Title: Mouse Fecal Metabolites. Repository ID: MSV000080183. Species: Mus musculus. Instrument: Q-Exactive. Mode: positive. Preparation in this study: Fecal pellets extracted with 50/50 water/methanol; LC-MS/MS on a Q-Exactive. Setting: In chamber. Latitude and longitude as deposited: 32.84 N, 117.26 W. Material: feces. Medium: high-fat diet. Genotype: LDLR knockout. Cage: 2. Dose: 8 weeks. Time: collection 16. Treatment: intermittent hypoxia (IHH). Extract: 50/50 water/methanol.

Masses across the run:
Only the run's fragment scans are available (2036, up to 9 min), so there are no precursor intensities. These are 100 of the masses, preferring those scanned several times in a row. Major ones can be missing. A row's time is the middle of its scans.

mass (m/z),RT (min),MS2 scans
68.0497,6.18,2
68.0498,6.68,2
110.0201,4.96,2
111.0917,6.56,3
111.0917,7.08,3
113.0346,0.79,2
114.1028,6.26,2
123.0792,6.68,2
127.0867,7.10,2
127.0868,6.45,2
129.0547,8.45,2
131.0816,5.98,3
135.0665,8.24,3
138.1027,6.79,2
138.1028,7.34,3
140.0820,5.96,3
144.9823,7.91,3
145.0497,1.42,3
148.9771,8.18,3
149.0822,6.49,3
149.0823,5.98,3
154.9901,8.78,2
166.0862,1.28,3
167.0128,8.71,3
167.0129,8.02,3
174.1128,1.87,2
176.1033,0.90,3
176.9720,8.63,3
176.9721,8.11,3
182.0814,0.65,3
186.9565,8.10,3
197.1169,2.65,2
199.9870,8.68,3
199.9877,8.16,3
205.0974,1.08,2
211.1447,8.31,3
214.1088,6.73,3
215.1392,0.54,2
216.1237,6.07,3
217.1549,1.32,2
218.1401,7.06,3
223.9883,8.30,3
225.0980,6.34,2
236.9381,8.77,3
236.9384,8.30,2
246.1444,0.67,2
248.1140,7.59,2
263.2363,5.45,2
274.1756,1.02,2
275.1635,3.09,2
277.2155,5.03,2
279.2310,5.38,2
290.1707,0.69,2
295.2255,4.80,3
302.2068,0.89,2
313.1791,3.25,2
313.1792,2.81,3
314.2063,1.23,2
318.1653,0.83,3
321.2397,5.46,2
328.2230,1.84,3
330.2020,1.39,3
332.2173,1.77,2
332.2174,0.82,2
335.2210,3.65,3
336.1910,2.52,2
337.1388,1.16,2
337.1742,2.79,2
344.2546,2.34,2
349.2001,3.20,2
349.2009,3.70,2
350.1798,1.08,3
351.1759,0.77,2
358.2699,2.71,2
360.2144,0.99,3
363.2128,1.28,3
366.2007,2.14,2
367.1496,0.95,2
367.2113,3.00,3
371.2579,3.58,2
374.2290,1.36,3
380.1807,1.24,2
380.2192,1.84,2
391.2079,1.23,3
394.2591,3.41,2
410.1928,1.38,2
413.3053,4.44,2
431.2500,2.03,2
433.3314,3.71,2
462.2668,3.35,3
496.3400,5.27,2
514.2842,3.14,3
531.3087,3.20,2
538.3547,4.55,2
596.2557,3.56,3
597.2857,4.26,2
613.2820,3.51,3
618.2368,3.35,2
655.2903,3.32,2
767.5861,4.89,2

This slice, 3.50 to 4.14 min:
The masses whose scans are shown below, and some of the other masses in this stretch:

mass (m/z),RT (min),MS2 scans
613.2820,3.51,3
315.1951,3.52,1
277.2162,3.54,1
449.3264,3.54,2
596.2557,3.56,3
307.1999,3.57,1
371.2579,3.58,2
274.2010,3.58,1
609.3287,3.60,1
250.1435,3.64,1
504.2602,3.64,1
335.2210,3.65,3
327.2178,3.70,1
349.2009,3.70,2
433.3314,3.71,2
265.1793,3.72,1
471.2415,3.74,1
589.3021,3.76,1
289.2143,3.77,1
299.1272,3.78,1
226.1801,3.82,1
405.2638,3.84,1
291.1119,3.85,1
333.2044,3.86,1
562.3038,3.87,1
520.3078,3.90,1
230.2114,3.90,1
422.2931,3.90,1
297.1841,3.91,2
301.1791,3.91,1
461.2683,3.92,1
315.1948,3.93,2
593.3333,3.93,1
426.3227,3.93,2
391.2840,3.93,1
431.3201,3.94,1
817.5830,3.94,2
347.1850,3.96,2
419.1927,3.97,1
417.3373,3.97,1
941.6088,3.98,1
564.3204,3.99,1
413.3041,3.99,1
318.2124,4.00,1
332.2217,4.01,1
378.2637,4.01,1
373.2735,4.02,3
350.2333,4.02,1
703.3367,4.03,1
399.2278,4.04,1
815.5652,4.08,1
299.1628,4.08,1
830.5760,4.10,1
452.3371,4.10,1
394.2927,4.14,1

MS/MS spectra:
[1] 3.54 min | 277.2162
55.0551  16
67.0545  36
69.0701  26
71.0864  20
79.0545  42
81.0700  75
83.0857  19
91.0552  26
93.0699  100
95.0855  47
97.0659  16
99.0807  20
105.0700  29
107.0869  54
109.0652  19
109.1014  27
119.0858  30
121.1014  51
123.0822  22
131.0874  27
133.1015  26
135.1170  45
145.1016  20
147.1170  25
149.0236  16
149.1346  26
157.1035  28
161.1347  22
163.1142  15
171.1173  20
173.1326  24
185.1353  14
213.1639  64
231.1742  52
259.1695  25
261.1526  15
Tentative: FA 18:3;O (C18H30O3, [M+H-H2O]+). Belongs to fatty acid.
Fragment ions:
- m/z 55.0551 C4H7+
- m/z 67.0545 C5H7+
- m/z 69.0701 C5H9+
- m/z 79.0545 C6H7+ (C12H22O2 lost)
- m/z 81.0700 C6H9+ (C12H20O2 lost)
- m/z 83.0857 C6H11+ (C12H18O2 lost)
- m/z 91.0552 C7H7+ (C11H22O2 lost)
- m/z 93.0699 C7H9+ (C11H20O2 lost)
- m/z 95.0855 C7H11+ (C11H18O2 lost)
- m/z 97.0659 C6H9O+ (C12H20O lost)
- m/z 99.0807 C6H11O+ (C12H18O lost)
- m/z 105.0700 C8H9+ (C10H20O2 lost)
- m/z 109.0652 C7H9O+ (C11H20O lost)
- m/z 109.1014 C8H13+ (C10H16O2 lost)
- m/z 119.0858 C9H11+ (C9H18O2 lost)
- m/z 121.1014 C9H13+ (C9H16O2 lost)
- m/z 133.1015 C10H13+ (C8H16O2 lost)
- m/z 135.1170 C10H15+ (C8H14O2 lost)
- m/z 145.1016 C11H13+ (C7H16O2 lost)
- m/z 147.1170 C11H15+ (C7H14O2 lost)
- m/z 173.1326 C13H17+ (C5H12O2 lost)
- m/z 231.1742 C16H23O+ (C2H6O lost)

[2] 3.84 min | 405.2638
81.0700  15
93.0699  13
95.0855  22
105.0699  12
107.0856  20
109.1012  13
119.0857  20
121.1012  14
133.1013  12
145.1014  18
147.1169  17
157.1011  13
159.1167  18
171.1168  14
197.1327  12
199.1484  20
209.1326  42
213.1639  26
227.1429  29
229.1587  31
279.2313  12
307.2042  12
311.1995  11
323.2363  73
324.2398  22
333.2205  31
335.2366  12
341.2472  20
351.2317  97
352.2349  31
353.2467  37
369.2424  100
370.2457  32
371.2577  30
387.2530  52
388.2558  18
[M+H]+ of C24H36O5. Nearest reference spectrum 3a-7,12-diketo-cholanic-acid, CC(CCC(=O)O)C1CCC2C3C(=O)CC4CC(O)CCC4(C)C3CC(=O)C12C; the fit is partial, so an isomer is as likely. (Lipids and lipid-like molecules > Steroids and steroid derivatives).
Fragment ions:
- m/z 93.0699 C7H9+
- m/z 95.0855 C7H11+
- m/z 105.0699 C8H9+
- m/z 107.0856 C8H11+
- m/z 109.1012 C8H13+
- m/z 119.0857 C9H11+
- m/z 121.1012 C9H13+
- m/z 133.1013 C10H13+
- m/z 145.1014 C11H13+
- m/z 147.1169 C11H15+
- m/z 157.1011 C12H13+
- m/z 159.1167 C12H15+
- m/z 171.1168 C13H15+
- m/z 197.1327 C15H17+
- m/z 199.1484 C15H19+
- m/z 209.1326 C16H17+
- m/z 227.1429 C16H19O+ (C8H18O4 lost)
- m/z 229.1587 C16H21O+ (C8H16O4 lost)
- m/z 311.1995 C21H27O2+
- m/z 323.2363 C23H31O+
- m/z 341.2472 C23H33O2+ (CH2O2 + H2O lost)
- m/z 351.2317 C24H31O2+ (3 H2O lost)
- m/z 369.2424 C24H33O3+ (2 H2O lost)
- m/z 387.2530 C24H35O4+ (H2O lost)

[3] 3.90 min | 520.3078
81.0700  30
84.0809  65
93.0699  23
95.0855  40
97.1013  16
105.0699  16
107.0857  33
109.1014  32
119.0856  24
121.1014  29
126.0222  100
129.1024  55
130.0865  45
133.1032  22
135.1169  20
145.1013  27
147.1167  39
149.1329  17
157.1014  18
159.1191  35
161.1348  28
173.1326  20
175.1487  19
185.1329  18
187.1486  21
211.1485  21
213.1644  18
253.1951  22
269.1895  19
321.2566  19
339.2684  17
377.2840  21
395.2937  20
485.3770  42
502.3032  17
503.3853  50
Ion formula probably C25H46NO10+. The call may need more than this one scan. Estimated probability 0.68.
Fragment ions:
- m/z 81.0700 C6H9+
- m/z 84.0809 C5H10N+
- m/z 93.0699 C7H9+
- m/z 95.0855 C7H11+
- m/z 97.1013 C7H13+
- m/z 105.0699 C8H9+
- m/z 107.0857 C8H11+
- m/z 109.1014 C8H13+
- m/z 119.0856 C9H11+
- m/z 121.1014 C9H13+
- m/z 130.0865 C6H12NO2+
- m/z 135.1169 C10H15+
- m/z 145.1013 C11H13+
- m/z 147.1167 C11H15+
- m/z 149.1329 C11H17+
- m/z 157.1014 C12H13+
- m/z 173.1326 C13H17+
- m/z 175.1487 C13H19+
- m/z 185.1329 C14H17+
- m/z 187.1486 C14H19+
- m/z 211.1485 C16H19+
- m/z 213.1644 C16H21+
- m/z 253.1951 C19H25+
- m/z 269.1895 C19H25O+
- m/z 321.2566 C24H33+
- m/z 339.2684 C24H35O+
- m/z 502.3032 C25H44NO9+ (H2O lost)

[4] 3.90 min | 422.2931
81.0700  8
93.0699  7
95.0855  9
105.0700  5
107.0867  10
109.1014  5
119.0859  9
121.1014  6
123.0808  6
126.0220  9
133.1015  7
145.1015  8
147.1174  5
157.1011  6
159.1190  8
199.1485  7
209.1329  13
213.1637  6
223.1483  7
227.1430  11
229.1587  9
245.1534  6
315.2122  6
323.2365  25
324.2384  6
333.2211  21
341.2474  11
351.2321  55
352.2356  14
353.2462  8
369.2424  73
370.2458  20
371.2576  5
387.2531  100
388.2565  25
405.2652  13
Comes out with scan 2, and together they fit one molecule, C24H36O5, as [M+H]+ there and [M+NH4]+ here. Tentatively 3a-7,12-diketo-cholanic-acid, CC(CCC(=O)O)C1CCC2C3C(=O)CC4CC(O)CCC4(C)C3CC(=O)C12C or a related isomer (C24H36O5, [M+NH4]+). Estimated probability 0.66.
Fragment ions:
- m/z 81.0700 C6H9+
- m/z 93.0699 C7H9+
- m/z 95.0855 C7H11+
- m/z 105.0700 C8H9+
- m/z 107.0867 C8H11+
- m/z 109.1014 C8H13+
- m/z 119.0859 C9H11+
- m/z 121.1014 C9H13+
- m/z 123.0808 C8H11O+
- m/z 133.1015 C10H13+
- m/z 145.1015 C11H13+
- m/z 147.1174 C11H15+
- m/z 157.1011 C12H13+
- m/z 199.1485 C15H19+
- m/z 209.1329 C16H17+
- m/z 213.1637 C16H21+
- m/z 223.1483 C17H19+
- m/z 227.1430 C16H19O+
- m/z 229.1587 C16H21O+ (C8H19NO4 lost)
- m/z 245.1534 C16H21O2+ (C8H19NO3 lost)
- m/z 323.2365 C23H31O+
- m/z 333.2211 C24H29O+
- m/z 341.2474 C23H33O2+
- m/z 351.2321 C24H31O2+
- m/z 369.2424 C24H33O3+ (2 H2O + NH3 lost)
- m/z 387.2531 C24H35O4+ (H2O + NH3 lost)
- m/z 405.2652 C24H37O5+ (NH3 lost)
Ranked candidates for C24H36O5 [M+NH4]+:
- 0.34 3a-7,12-diketo-cholanic-acid, CC(CCC(=O)O)C1CCC2C3C(=O)CC4CC(O)CCC4(C)C3CC(=O)C12C
- 0.05 3alpha-Hydroxy-1,7-dioxo-5beta-cholan-24-oic Acid, CC(CCC(=O)O)C1CCC2C3C(=O)CC4CC(O)CC(=O)C4(C)C3CCC12C
- 0.03 CC(CCC(=O)O)C1CCC2C3CC(=O)C4CC(=O)CCC4(C)C3CC(O)C12C
- 0.58 something else

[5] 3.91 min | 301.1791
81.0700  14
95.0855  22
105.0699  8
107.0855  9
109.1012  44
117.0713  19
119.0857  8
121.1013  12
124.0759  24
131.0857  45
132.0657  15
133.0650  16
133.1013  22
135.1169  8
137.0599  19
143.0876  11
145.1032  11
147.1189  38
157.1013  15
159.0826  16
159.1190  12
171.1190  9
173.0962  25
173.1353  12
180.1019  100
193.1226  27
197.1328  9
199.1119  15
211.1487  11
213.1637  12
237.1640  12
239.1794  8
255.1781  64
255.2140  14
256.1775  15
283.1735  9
Ion formula probably C19H25O3+. This ion alone may not settle the call.

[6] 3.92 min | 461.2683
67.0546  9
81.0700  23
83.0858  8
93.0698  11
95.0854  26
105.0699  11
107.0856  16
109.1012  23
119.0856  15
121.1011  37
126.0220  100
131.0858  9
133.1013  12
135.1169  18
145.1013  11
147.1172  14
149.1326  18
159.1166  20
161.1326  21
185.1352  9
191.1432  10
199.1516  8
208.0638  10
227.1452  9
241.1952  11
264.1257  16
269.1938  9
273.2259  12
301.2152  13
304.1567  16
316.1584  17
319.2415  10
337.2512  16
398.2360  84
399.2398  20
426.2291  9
Ion formula C22H41N2O6S+; adduct and structure open. This ion alone may not settle the call. Estimated probability 0.94.
Fragment ions:
- m/z 67.0546 C5H7+
- m/z 81.0700 C6H9+
- m/z 83.0858 C6H11+
- m/z 93.0698 C7H9+
- m/z 95.0854 C7H11+
- m/z 105.0699 C8H9+
- m/z 107.0856 C8H11+
- m/z 109.1012 C8H13+
- m/z 119.0856 C9H11+
- m/z 121.1011 C9H13+
- m/z 126.0220 C2H8NO3S+
- m/z 131.0858 C10H11+
- m/z 133.1013 C10H13+
- m/z 135.1169 C10H15+
- m/z 145.1013 C11H13+
- m/z 147.1172 C11H15+
- m/z 149.1326 C11H17+
- m/z 159.1166 C12H15+
- m/z 161.1326 C12H17+
- m/z 185.1352 C11H21S+
- m/z 191.1432 C13H19O+
- m/z 199.1516 C12H23S+
- m/z 208.0638 C7H14NO4S+
- m/z 227.1452 C13H23OS+
- m/z 241.1952 C18H25+
- m/z 264.1257 C11H22NO4S+ (C11H19NO2 lost)
- m/z 269.1938 C16H29OS+ (C6H12N2O5 lost)
- m/z 273.2259 C16H33OS+ (C6H8N2O5 lost)
- m/z 301.2152 C20H29O2+
- m/z 304.1567 C14H26NO4S+ (C8H15NO2 lost)
- m/z 316.1584 C15H26NO4S+ (C7H15NO2 lost)
- m/z 319.2415 C16H35N2O2S+ (C6H6O4 lost)
- m/z 398.2360 C21H36NO4S+ (CH5NO2 lost)
- m/z 426.2291 C22H36NO5S+ (H2O + NH3 lost)

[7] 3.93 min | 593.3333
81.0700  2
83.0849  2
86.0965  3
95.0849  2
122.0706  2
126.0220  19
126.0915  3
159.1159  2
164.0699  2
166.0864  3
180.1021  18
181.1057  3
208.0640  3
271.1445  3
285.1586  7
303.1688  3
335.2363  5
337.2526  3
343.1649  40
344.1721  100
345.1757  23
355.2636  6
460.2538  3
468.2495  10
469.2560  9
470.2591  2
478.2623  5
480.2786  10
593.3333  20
Tentatively Urobilinogen, CCC1=C(C)C(Cc2[nH]c(Cc3[nH]c(CC4NC(=O)C(C)=C4CC)c(C)c3CCC(=O)O)c(CCC(=O)O)c2C)NC1=O (C33H44N4O6, [M+H]+). Estimated probability 0.53. Class: Tetrapyrroles and derivatives.
Fragment ions:
- m/z 180.1021 C10H14NO2+
- m/z 285.1586 C17H21N2O2+
- m/z 335.2363 C24H31O+
- m/z 343.1649 C19H23N2O4+
- m/z 344.1721 C19H24N2O4+•
- m/z 355.2636 C24H35O2+
- m/z 468.2495 C26H34N3O5+ (C7H11NO lost)
- m/z 469.2560 C28H37O6+ (C5H8N4 lost)
- m/z 593.3333 C33H45N4O6+ precursor
Ranked candidates for C33H44N4O6 [M+H]+:
- 0.53 Urobilinogen, CCC1=C(C)C(Cc2[nH]c(Cc3[nH]c(CC4NC(=O)C(C)=C4CC)c(C)c3CCC(=O)O)c(CCC(=O)O)c2C)NC1=O
- 0.08 CCC=C(C)C(CC1=NC(=Cc2[nH]c(CC3NC(=O)C(C)=C3CC)c(C)c2CCC(=O)O)C(CCC(=O)O)=C1C)NC=O
- 0.04 CCC1=C(C)C(Cc2[nH]c(Cc3[nH]c(CC4NC(=O)C(CC)=C4C)c(C)c3CCC(=O)O)c(CCC(=O)O)c2C)NC1=O
- 0.35 something else

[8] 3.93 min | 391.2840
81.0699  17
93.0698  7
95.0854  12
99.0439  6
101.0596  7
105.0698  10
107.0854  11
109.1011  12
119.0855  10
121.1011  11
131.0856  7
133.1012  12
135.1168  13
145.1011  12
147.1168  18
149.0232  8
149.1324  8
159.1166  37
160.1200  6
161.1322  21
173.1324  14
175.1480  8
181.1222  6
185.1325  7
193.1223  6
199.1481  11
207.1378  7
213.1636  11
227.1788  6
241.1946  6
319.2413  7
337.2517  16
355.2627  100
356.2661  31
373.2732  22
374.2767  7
[M+H-H2O]+ of C24H40O5; probably cholic acid, CC(CCC(=O)O)C1CCC2C3C(O)CC4CC(O)CCC4(C)C3CC(O)C12C or a near isomer. Estimated probability 0.74. Class: Steroids and steroid derivatives.
Fragment ions:
- m/z 81.0699 C6H9+
- m/z 93.0698 C7H9+
- m/z 95.0854 C7H11+
- m/z 99.0439 C5H7O2+
- m/z 101.0596 C5H9O2+
- m/z 105.0698 C8H9+
- m/z 107.0854 C8H11+
- m/z 109.1011 C8H13+
- m/z 119.0855 C9H11+
- m/z 121.1011 C9H13+
- m/z 131.0856 C10H11+
- m/z 133.1012 C10H13+
- m/z 135.1168 C10H15+
- m/z 145.1011 C11H13+
- m/z 147.1168 C11H15+
- m/z 149.0232 C8H5O3+
- m/z 149.1324 C11H17+
- m/z 159.1166 C12H15+
- m/z 161.1322 C12H17+
- m/z 173.1324 C13H17+
- m/z 175.1480 C13H19+
- m/z 181.1222 C11H17O2+
- m/z 185.1325 C14H17+
- m/z 193.1223 C12H17O2+ (C12H22O2 lost)
- m/z 199.1481 C15H19+ (C9H20O4 lost)
- m/z 207.1378 C13H19O2+ (C11H20O2 lost)
- m/z 213.1636 C16H21+ (C8H18O4 lost)
- m/z 227.1788 C17H23+ (C7H16O4 lost)
- m/z 241.1946 C18H25+ (C6H14O4 lost)
- m/z 319.2413 C24H31+
- m/z 337.2517 C24H33O+ (3 H2O lost)
- m/z 355.2627 C24H35O2+ (2 H2O lost)
- m/z 373.2732 C24H37O3+ (H2O lost)
Ranked candidates:
- 0.35 cholic acid, CC(CCC(=O)O)C1CCC2C3C(O)CC4CC(O)CCC4(C)C3CC(O)C12C as [M+H-H2O]+
- 0.04 CC(CCC(=O)O)C1CCC2C3CCC4CC(O)CCC4(C)C34OC4CC12C as [M+H]+
- 0.04 3beta-Hydroxy-11-oxo-5beta-cholan-24-oic Acid, CC(CCC(=O)O)C1CCC2C3CCC4CC(O)CCC4(C)C3C(=O)CC12C as [M+H]+
- 0.04 CC(CCC(=O)O)C1CCC2C3C(O)CC4CC(O)CCC4(C)C3C(O)CC12C as [M+H-H2O]+
- 0.04 3alpha,12alpha,15alpha-Trihydroxy-5beta-cholan-24-oic Acid, CC(CCC(=O)O)C1CC(O)C2C3CCC4CC(O)CCC4(C)C3CC(O)C12C as [M+H-H2O]+
- 0.49 something else

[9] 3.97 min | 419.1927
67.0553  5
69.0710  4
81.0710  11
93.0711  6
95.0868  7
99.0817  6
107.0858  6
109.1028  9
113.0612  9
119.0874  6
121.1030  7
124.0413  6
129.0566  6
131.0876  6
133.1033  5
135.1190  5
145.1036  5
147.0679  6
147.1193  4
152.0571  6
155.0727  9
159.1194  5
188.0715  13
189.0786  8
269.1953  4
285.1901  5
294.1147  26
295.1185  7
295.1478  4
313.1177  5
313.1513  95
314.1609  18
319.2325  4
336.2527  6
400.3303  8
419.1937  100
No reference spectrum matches. Formula: undetermined. Fragments with one fitting formula: 107.0858 C8H11+, 99.0817 C6H11O+, 95.0868 C7H11+, 93.0711 C7H9+, 81.0710 C6H9+, 67.0553 C5H7+.

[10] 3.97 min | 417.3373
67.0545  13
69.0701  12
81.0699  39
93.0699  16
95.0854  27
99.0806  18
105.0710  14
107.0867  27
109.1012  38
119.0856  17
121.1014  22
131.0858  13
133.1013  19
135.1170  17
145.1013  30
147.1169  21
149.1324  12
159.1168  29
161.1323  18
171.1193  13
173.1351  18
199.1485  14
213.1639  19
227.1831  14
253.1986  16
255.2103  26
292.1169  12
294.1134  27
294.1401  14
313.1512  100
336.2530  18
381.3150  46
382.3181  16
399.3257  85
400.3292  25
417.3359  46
Ion formula C27H45O3+; adduct and structure open. Estimated probability 1.00. Class: Steroids and steroid derivatives.
Fragment ions:
- m/z 67.0545 C5H7+
- m/z 69.0701 C5H9+
- m/z 81.0699 C6H9+
- m/z 93.0699 C7H9+
- m/z 95.0854 C7H11+
- m/z 99.0806 C6H11O+
- m/z 105.0710 C8H9+
- m/z 107.0867 C8H11+
- m/z 109.1012 C8H13+
- m/z 119.0856 C9H11+
- m/z 121.1014 C9H13+
- m/z 131.0858 C10H11+
- m/z 133.1013 C10H13+
- m/z 135.1170 C10H15+
- m/z 145.1013 C11H13+
- m/z 147.1169 C11H15+
- m/z 149.1324 C11H17+
- m/z 159.1168 C12H15+
- m/z 161.1323 C12H17+
- m/z 199.1485 C15H19+
- m/z 213.1639 C16H21+
- m/z 255.2103 C19H27+ (C8H18O3 lost)
- m/z 381.3150 C27H41O+ (2 H2O lost)
- m/z 399.3257 C27H43O2+ (H2O lost)
- m/z 417.3359 C27H45O3+ precursor
Ranked candidates for C27H44O3 [M+H]+:
- 0.20 Secalciferol, C=C1CCC(O)CC1=CC=C1CCCC2(C)C1CCC2C(C)CCC(O)C(C)(C)O
- 0.08 C=C1CCC(O)CC1=CC=C1CCCC2(C)C1CCC2C(C)CCCC(C)(O)CO
- 0.05 Calcitriol, C=C1C(=CC=C2CCCC3(C)C2CCC3C(C)CCCC(C)(C)O)CC(O)CC1O
- 0.67 something else

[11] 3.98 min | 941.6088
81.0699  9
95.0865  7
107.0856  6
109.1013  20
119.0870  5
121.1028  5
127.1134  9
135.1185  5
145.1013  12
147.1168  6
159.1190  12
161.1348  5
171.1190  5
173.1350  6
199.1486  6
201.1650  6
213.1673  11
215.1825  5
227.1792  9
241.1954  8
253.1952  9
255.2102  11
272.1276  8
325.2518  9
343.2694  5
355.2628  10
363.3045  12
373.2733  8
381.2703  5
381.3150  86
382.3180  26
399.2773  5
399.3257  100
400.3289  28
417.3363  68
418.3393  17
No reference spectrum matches. Formula: undetermined. Fragments with one fitting formula: 147.1168 C11H15+, 145.1013 C11H13+, 109.1013 C8H13+, 107.0856 C8H11+, 95.0865 C7H11+, 81.0699 C6H9+.

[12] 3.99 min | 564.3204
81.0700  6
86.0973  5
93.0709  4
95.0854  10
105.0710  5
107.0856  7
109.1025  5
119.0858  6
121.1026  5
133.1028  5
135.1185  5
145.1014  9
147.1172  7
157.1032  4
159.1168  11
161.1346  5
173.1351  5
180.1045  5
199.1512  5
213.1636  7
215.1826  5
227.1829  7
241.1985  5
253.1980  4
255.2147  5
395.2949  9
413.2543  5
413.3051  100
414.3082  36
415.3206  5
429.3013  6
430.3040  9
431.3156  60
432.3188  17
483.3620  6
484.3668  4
C27H50NO9S+; most likely C27H46O9S as [M+NH4]+. No structure assigned.

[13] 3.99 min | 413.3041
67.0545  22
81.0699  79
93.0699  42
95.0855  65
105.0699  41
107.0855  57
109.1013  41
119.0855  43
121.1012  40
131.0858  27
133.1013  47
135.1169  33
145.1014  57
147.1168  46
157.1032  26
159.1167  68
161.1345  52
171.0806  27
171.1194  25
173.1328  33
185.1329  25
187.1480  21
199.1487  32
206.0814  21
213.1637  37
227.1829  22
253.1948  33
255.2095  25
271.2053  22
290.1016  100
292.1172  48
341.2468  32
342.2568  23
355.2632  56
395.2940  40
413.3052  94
Ion formula probably C27H41O3+. Estimated probability 0.82.
Fragment ions:
- m/z 67.0545 C5H7+
- m/z 81.0699 C6H9+
- m/z 93.0699 C7H9+
- m/z 95.0855 C7H11+
- m/z 105.0699 C8H9+
- m/z 107.0855 C8H11+
- m/z 109.1013 C8H13+
- m/z 119.0855 C9H11+
- m/z 121.1012 C9H13+
- m/z 131.0858 C10H11+
- m/z 133.1013 C10H13+
- m/z 135.1169 C10H15+
- m/z 145.1014 C11H13+
- m/z 147.1168 C11H15+
- m/z 159.1167 C12H15+
- m/z 171.0806 C12H11O+
- m/z 173.1328 C13H17+
- m/z 185.1329 C14H17+
- m/z 187.1480 C14H19+
- m/z 199.1487 C15H19+
- m/z 213.1637 C16H21+
- m/z 253.1948 C19H25+ (C8H16O3 lost)
- m/z 255.2095 C19H27+ (C8H14O3 lost)
- m/z 271.2053 C19H27O+ (C8H14O2 lost)
- m/z 341.2468 C23H33O2+ (C4H8O lost)
- m/z 342.2568 C23H34O2+•
- m/z 355.2632 C24H35O2+ (C3H6O lost)
- m/z 395.2940 C27H39O2+ (H2O lost)
- m/z 413.3052 C27H41O3+ precursor
Ranked candidates for C27H40O3 [M+H]+:
- 0.10 Calcipotriol, C=C1C(=CC=C2CCCC3(C)C2CCC3C(C)C=CC(O)C2CC2)CC(O)CC1O
- 0.90 something else

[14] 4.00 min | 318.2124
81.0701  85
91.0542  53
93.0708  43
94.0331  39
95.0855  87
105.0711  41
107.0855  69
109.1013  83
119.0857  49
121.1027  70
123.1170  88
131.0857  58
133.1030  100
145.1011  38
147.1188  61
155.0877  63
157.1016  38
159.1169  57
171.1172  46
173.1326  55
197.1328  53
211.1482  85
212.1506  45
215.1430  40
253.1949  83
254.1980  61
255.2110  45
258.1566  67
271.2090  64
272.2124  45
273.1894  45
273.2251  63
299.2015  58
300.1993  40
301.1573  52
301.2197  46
Ion formula probably C20H29O3+. What was isolated is the M+1 isotope of that ion. Estimated probability 0.89.

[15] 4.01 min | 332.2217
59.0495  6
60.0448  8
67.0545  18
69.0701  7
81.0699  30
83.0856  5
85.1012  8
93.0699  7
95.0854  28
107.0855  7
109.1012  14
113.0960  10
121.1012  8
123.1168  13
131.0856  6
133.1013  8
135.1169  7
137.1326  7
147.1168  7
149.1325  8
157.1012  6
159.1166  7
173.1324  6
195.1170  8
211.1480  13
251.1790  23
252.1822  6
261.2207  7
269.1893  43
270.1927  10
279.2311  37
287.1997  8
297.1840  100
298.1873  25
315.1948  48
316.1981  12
C20H30NO3+; most likely C20H26O3 as [M+NH4]+. No structure assigned. Estimated probability 0.86.
Fragment ions:
- m/z 59.0495 C3H7O+
- m/z 67.0545 C5H7+
- m/z 69.0701 C5H9+
- m/z 81.0699 C6H9+
- m/z 83.0856 C6H11+
- m/z 85.1012 C6H13+
- m/z 93.0699 C7H9+
- m/z 95.0854 C7H11+
- m/z 107.0855 C8H11+
- m/z 109.1012 C8H13+
- m/z 113.0960 C7H13O+
- m/z 121.1012 C9H13+
- m/z 123.1168 C9H15+
- m/z 131.0856 C10H11+
- m/z 133.1013 C10H13+ (C10H17NO3 lost)
- m/z 135.1169 C10H15+ (C10H15NO3 lost)
- m/z 137.1326 C10H17+ (C10H13NO3 lost)
- m/z 147.1168 C11H15+ (C9H15NO3 lost)
- m/z 149.1325 C11H17+ (C9H13NO3 lost)
- m/z 157.1012 C12H13+ (C8H17NO3 lost)
- m/z 159.1166 C12H15+ (C8H15NO3 lost)
- m/z 173.1324 C13H17+ (C7H13NO3 lost)
- m/z 211.1480 C16H19+ (C4H11NO3 lost)
- m/z 251.1790 C19H23+
- m/z 261.2207 C18H29O+ (C2HNO2 lost)
- m/z 269.1893 C19H25O+ (CH5NO2 lost)
- m/z 287.1997 C19H27O2+ (CH3NO lost)
- m/z 297.1840 C20H25O2+ (H2O + NH3 lost)
- m/z 315.1948 C20H27O3+ (NH3 lost)

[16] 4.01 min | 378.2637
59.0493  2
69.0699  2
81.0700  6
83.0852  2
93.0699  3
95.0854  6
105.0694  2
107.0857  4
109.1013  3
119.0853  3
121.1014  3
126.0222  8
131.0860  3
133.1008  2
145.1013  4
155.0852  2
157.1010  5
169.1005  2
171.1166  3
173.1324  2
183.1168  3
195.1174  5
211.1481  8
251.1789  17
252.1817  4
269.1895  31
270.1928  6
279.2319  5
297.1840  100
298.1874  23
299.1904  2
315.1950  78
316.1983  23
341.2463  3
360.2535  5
C22H36NO4+; most likely C22H32O4 as [M+NH4]+. No structure assigned. Estimated probability 0.88.
Fragment ions:
- m/z 81.0700 C6H9+
- m/z 95.0854 C7H11+
- m/z 157.1010 C12H13+
- m/z 195.1174 C15H15+
- m/z 251.1789 C19H23+
- m/z 269.1895 C19H25O+
- m/z 279.2319 C18H31O2+ (C4H5NO2 lost)
- m/z 297.1840 C20H25O2+
- m/z 315.1950 C20H27O3+
- m/z 360.2535 C22H34NO3+ (H2O lost)

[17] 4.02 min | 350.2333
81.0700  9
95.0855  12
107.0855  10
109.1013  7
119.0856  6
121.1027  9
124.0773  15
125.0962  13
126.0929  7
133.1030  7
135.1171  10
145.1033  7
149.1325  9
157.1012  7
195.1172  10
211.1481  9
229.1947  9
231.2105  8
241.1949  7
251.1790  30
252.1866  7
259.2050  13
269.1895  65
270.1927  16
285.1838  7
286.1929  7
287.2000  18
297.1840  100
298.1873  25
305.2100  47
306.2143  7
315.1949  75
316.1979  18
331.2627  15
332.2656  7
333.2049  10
C20H32NO4+; most likely C20H28O4 as [M+NH4]+. No structure assigned. A better scan would help confirm this. Estimated probability 0.89.
Fragment ions:
- m/z 81.0700 C6H9+
- m/z 95.0855 C7H11+
- m/z 107.0855 C8H11+
- m/z 109.1013 C8H13+
- m/z 119.0856 C9H11+
- m/z 125.0962 C8H13O+
- m/z 135.1171 C10H15+
- m/z 149.1325 C11H17+
- m/z 157.1012 C12H13+ (C8H19NO4 lost)
- m/z 229.1947 C17H25+ (C3H7NO4 lost)
- m/z 231.2105 C17H27+ (C3H5NO4 lost)
- m/z 241.1949 C18H25+ (C2H7NO4 lost)
- m/z 251.1790 C19H23+
- m/z 259.2050 C18H27O+ (C2H5NO3 lost)
- m/z 269.1895 C19H25O+
- m/z 285.1838 C19H25O2+
- m/z 287.2000 C19H27O2+ (CH5NO2 lost)
- m/z 297.1840 C20H25O2+ (2 H2O + NH3 lost)
- m/z 305.2100 C19H29O3+ (CH3NO lost)
- m/z 315.1949 C20H27O3+ (H2O + NH3 lost)
- m/z 333.2049 C20H29O4+ (NH3 lost)
Ranked candidates for C20H28O4 [M+NH4]+:
- 0.04 CC(C)(O)c1ccc2c(c1)C(O)CC1C(C)(C(=O)O)CCCC21C
- 0.03 C=C1C(O)CCC2(CO)CCC34C(=O)OC(CC3C)C3CC1C2C34
- 0.03 7beta,12alpha-Dihydroxykaurenolide, C=C1CC23CC1C(O)CC2C1(C)CCCC2(C)C(=O)OC(C21)C3O
- 0.90 something else

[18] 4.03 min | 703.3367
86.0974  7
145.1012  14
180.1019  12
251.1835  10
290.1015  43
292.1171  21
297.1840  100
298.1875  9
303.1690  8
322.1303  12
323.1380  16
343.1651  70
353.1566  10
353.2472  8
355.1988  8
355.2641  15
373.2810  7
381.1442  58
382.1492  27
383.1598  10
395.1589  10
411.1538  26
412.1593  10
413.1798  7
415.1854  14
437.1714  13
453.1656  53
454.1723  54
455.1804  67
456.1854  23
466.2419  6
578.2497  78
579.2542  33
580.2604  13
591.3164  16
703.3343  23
C38H47N4O9+; most likely C38H46N4O9 as [M+H]+. No structure assigned. Estimated probability 0.75.
Fragment ions:
- m/z 86.0974 C5H12N+
- m/z 145.1012 C11H13+
- m/z 180.1019 C10H14NO2+
- m/z 290.1015 C15H16NO5+
- m/z 292.1171 C15H18NO5+
- m/z 297.1840 C20H25O2+
- m/z 303.1690 C17H23N2O3+
- m/z 322.1303 C16H20NO6+
- m/z 323.1380 C19H19N2O3+
- m/z 343.1651 C19H23N2O4+
- m/z 353.1566 C13H25N2O9+
- m/z 353.2472 C24H33O2+
- m/z 355.2641 C24H35O2+
- m/z 373.2810 C18H37N4O4+
- m/z 381.1442 C21H21N2O5+
- m/z 383.1598 C21H23N2O5+
- m/z 437.1714 C24H25N2O6+
- m/z 453.1656 C24H25N2O7+
- m/z 466.2419 C24H36NO8+
- m/z 591.3164 C33H43N4O6+ (C5H4O3 lost)
- m/z 703.3343 C38H47N4O9+ precursor

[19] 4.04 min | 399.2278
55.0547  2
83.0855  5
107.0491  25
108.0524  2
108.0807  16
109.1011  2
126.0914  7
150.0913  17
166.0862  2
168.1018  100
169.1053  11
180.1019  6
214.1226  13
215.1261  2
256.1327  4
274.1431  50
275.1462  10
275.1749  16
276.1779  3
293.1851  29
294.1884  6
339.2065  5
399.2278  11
C23H31N2O4+; most likely C23H30N2O4 as [M+H]+. No structure assigned. Estimated probability 0.84.
Fragment ions:
- m/z 83.0855 C6H11+
- m/z 107.0491 C7H7O+
- m/z 108.0807 C7H10N+
- m/z 126.0914 C7H12NO+
- m/z 150.0913 C9H12NO+
- m/z 168.1018 C9H14NO2+
- m/z 180.1019 C10H14NO2+
- m/z 214.1226 C14H16NO+ (C9H15NO3 lost)
- m/z 256.1327 C16H18NO2+ (C7H13NO2 lost)
- m/z 274.1431 C16H20NO3+ (C7H11NO lost)
- m/z 275.1749 C16H23N2O2+ (C7H8O2 lost)
- m/z 293.1851 C16H25N2O3+ (C7H6O lost)
- m/z 339.2065 C21H27N2O2+ (C2H4O2 lost)
- m/z 399.2278 C23H31N2O4+ precursor

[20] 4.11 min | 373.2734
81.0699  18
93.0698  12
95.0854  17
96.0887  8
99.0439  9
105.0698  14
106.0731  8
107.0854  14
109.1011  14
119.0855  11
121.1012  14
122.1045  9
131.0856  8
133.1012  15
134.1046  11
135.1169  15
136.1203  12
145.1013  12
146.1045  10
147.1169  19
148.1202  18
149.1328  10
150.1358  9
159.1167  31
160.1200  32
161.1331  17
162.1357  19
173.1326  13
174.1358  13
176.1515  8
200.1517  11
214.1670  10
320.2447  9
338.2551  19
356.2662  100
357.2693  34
Ion formula probably C24H37O3+. Some main peaks are unassigned, so the spectrum may be mixed.

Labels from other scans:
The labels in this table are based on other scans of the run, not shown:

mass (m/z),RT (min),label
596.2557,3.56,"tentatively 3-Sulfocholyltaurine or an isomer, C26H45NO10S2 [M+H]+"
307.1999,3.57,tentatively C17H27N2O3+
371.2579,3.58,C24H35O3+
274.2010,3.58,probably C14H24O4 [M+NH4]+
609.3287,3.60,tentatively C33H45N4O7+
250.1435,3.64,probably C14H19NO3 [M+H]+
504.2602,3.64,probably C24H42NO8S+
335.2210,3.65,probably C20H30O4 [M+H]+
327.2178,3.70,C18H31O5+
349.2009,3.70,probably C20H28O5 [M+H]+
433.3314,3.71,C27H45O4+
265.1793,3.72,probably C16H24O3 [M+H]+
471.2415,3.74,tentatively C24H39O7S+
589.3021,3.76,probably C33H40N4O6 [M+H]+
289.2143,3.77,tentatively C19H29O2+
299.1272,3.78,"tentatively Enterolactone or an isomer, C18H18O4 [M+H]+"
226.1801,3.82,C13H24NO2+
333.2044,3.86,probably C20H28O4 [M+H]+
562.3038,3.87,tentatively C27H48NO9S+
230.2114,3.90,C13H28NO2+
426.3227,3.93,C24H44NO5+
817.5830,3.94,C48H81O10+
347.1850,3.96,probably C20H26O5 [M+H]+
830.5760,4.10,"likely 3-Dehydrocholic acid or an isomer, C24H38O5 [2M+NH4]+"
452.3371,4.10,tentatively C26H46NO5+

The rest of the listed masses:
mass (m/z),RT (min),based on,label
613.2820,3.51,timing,probably [M+NH4]+ of the molecule that gives 596.2557 (tentatively 3-Sulfocholyltaurine or an isomer)
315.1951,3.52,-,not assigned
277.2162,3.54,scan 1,"tentatively FA 18:3;O or an isomer, C18H30O3 [M+H-H2O]+"
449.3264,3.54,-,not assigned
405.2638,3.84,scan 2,"tentatively 3a-7,12-diketo-cholanic-acid or an isomer, C24H36O5 [M+H]+"
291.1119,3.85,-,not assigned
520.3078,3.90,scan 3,tentatively C25H46NO10+
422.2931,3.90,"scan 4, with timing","probably [M+NH4]+ of the molecule that gives 405.2638 (tentatively 3a-7,12-diketo-cholanic-acid or an isomer)"
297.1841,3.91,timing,probably [M+H-2H2O]+ of the molecule that gives 333.2044 (C20H28O4)
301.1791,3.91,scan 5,tentatively C19H25O3+
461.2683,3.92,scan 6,probably C22H41N2O6S+
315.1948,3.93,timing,probably [M+H-H2O]+ of the molecule that gives 333.2044 (C20H28O4)
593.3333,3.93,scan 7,"tentatively Urobilinogen, C33H44N4O6 [M+H]+"
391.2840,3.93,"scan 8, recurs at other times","likely cholic acid or an isomer, C24H40O5 [M+H-H2O]+ (perhaps background, or a peak's tail)"
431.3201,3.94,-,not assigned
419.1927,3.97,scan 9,not assigned
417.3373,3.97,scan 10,C27H45O3+
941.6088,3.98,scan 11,not assigned
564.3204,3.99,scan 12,probably C27H46O9S [M+NH4]+
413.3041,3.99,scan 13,tentatively C27H41O3+
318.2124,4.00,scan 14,perhaps an isotope peak of C20H29O3+
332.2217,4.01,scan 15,probably C20H26O3 [M+NH4]+
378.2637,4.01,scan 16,probably C22H32O4 [M+NH4]+
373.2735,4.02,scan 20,tentatively C24H37O3+ (the spectrum may be mixed)
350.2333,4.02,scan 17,probably C20H28O4 [M+NH4]+
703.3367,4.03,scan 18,probably C38H46N4O9 [M+H]+
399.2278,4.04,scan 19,probably C23H30N2O4 [M+H]+
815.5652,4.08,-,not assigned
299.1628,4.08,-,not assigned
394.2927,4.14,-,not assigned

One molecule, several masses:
- At 3.56 min, 2 masses probably come from one molecule, tentatively 3-Sulfocholyltaurine or an isomer (C26H45NO10S2): 596.2557 [M+H]+ and 613.2820 [M+NH4]+.
- At 3.84 min, 2 masses probably come from one molecule, tentatively 3a-7,12-diketo-cholanic-acid or an isomer (C24H36O5): 405.2638 [M+H]+ and 422.2931 [M+NH4]+.
- At 3.86 min, 3 masses probably come from one molecule, C20H28O4: 333.2044 [M+H]+, 315.1948 [M+H-H2O]+ and 297.1841 [M+H-2H2O]+.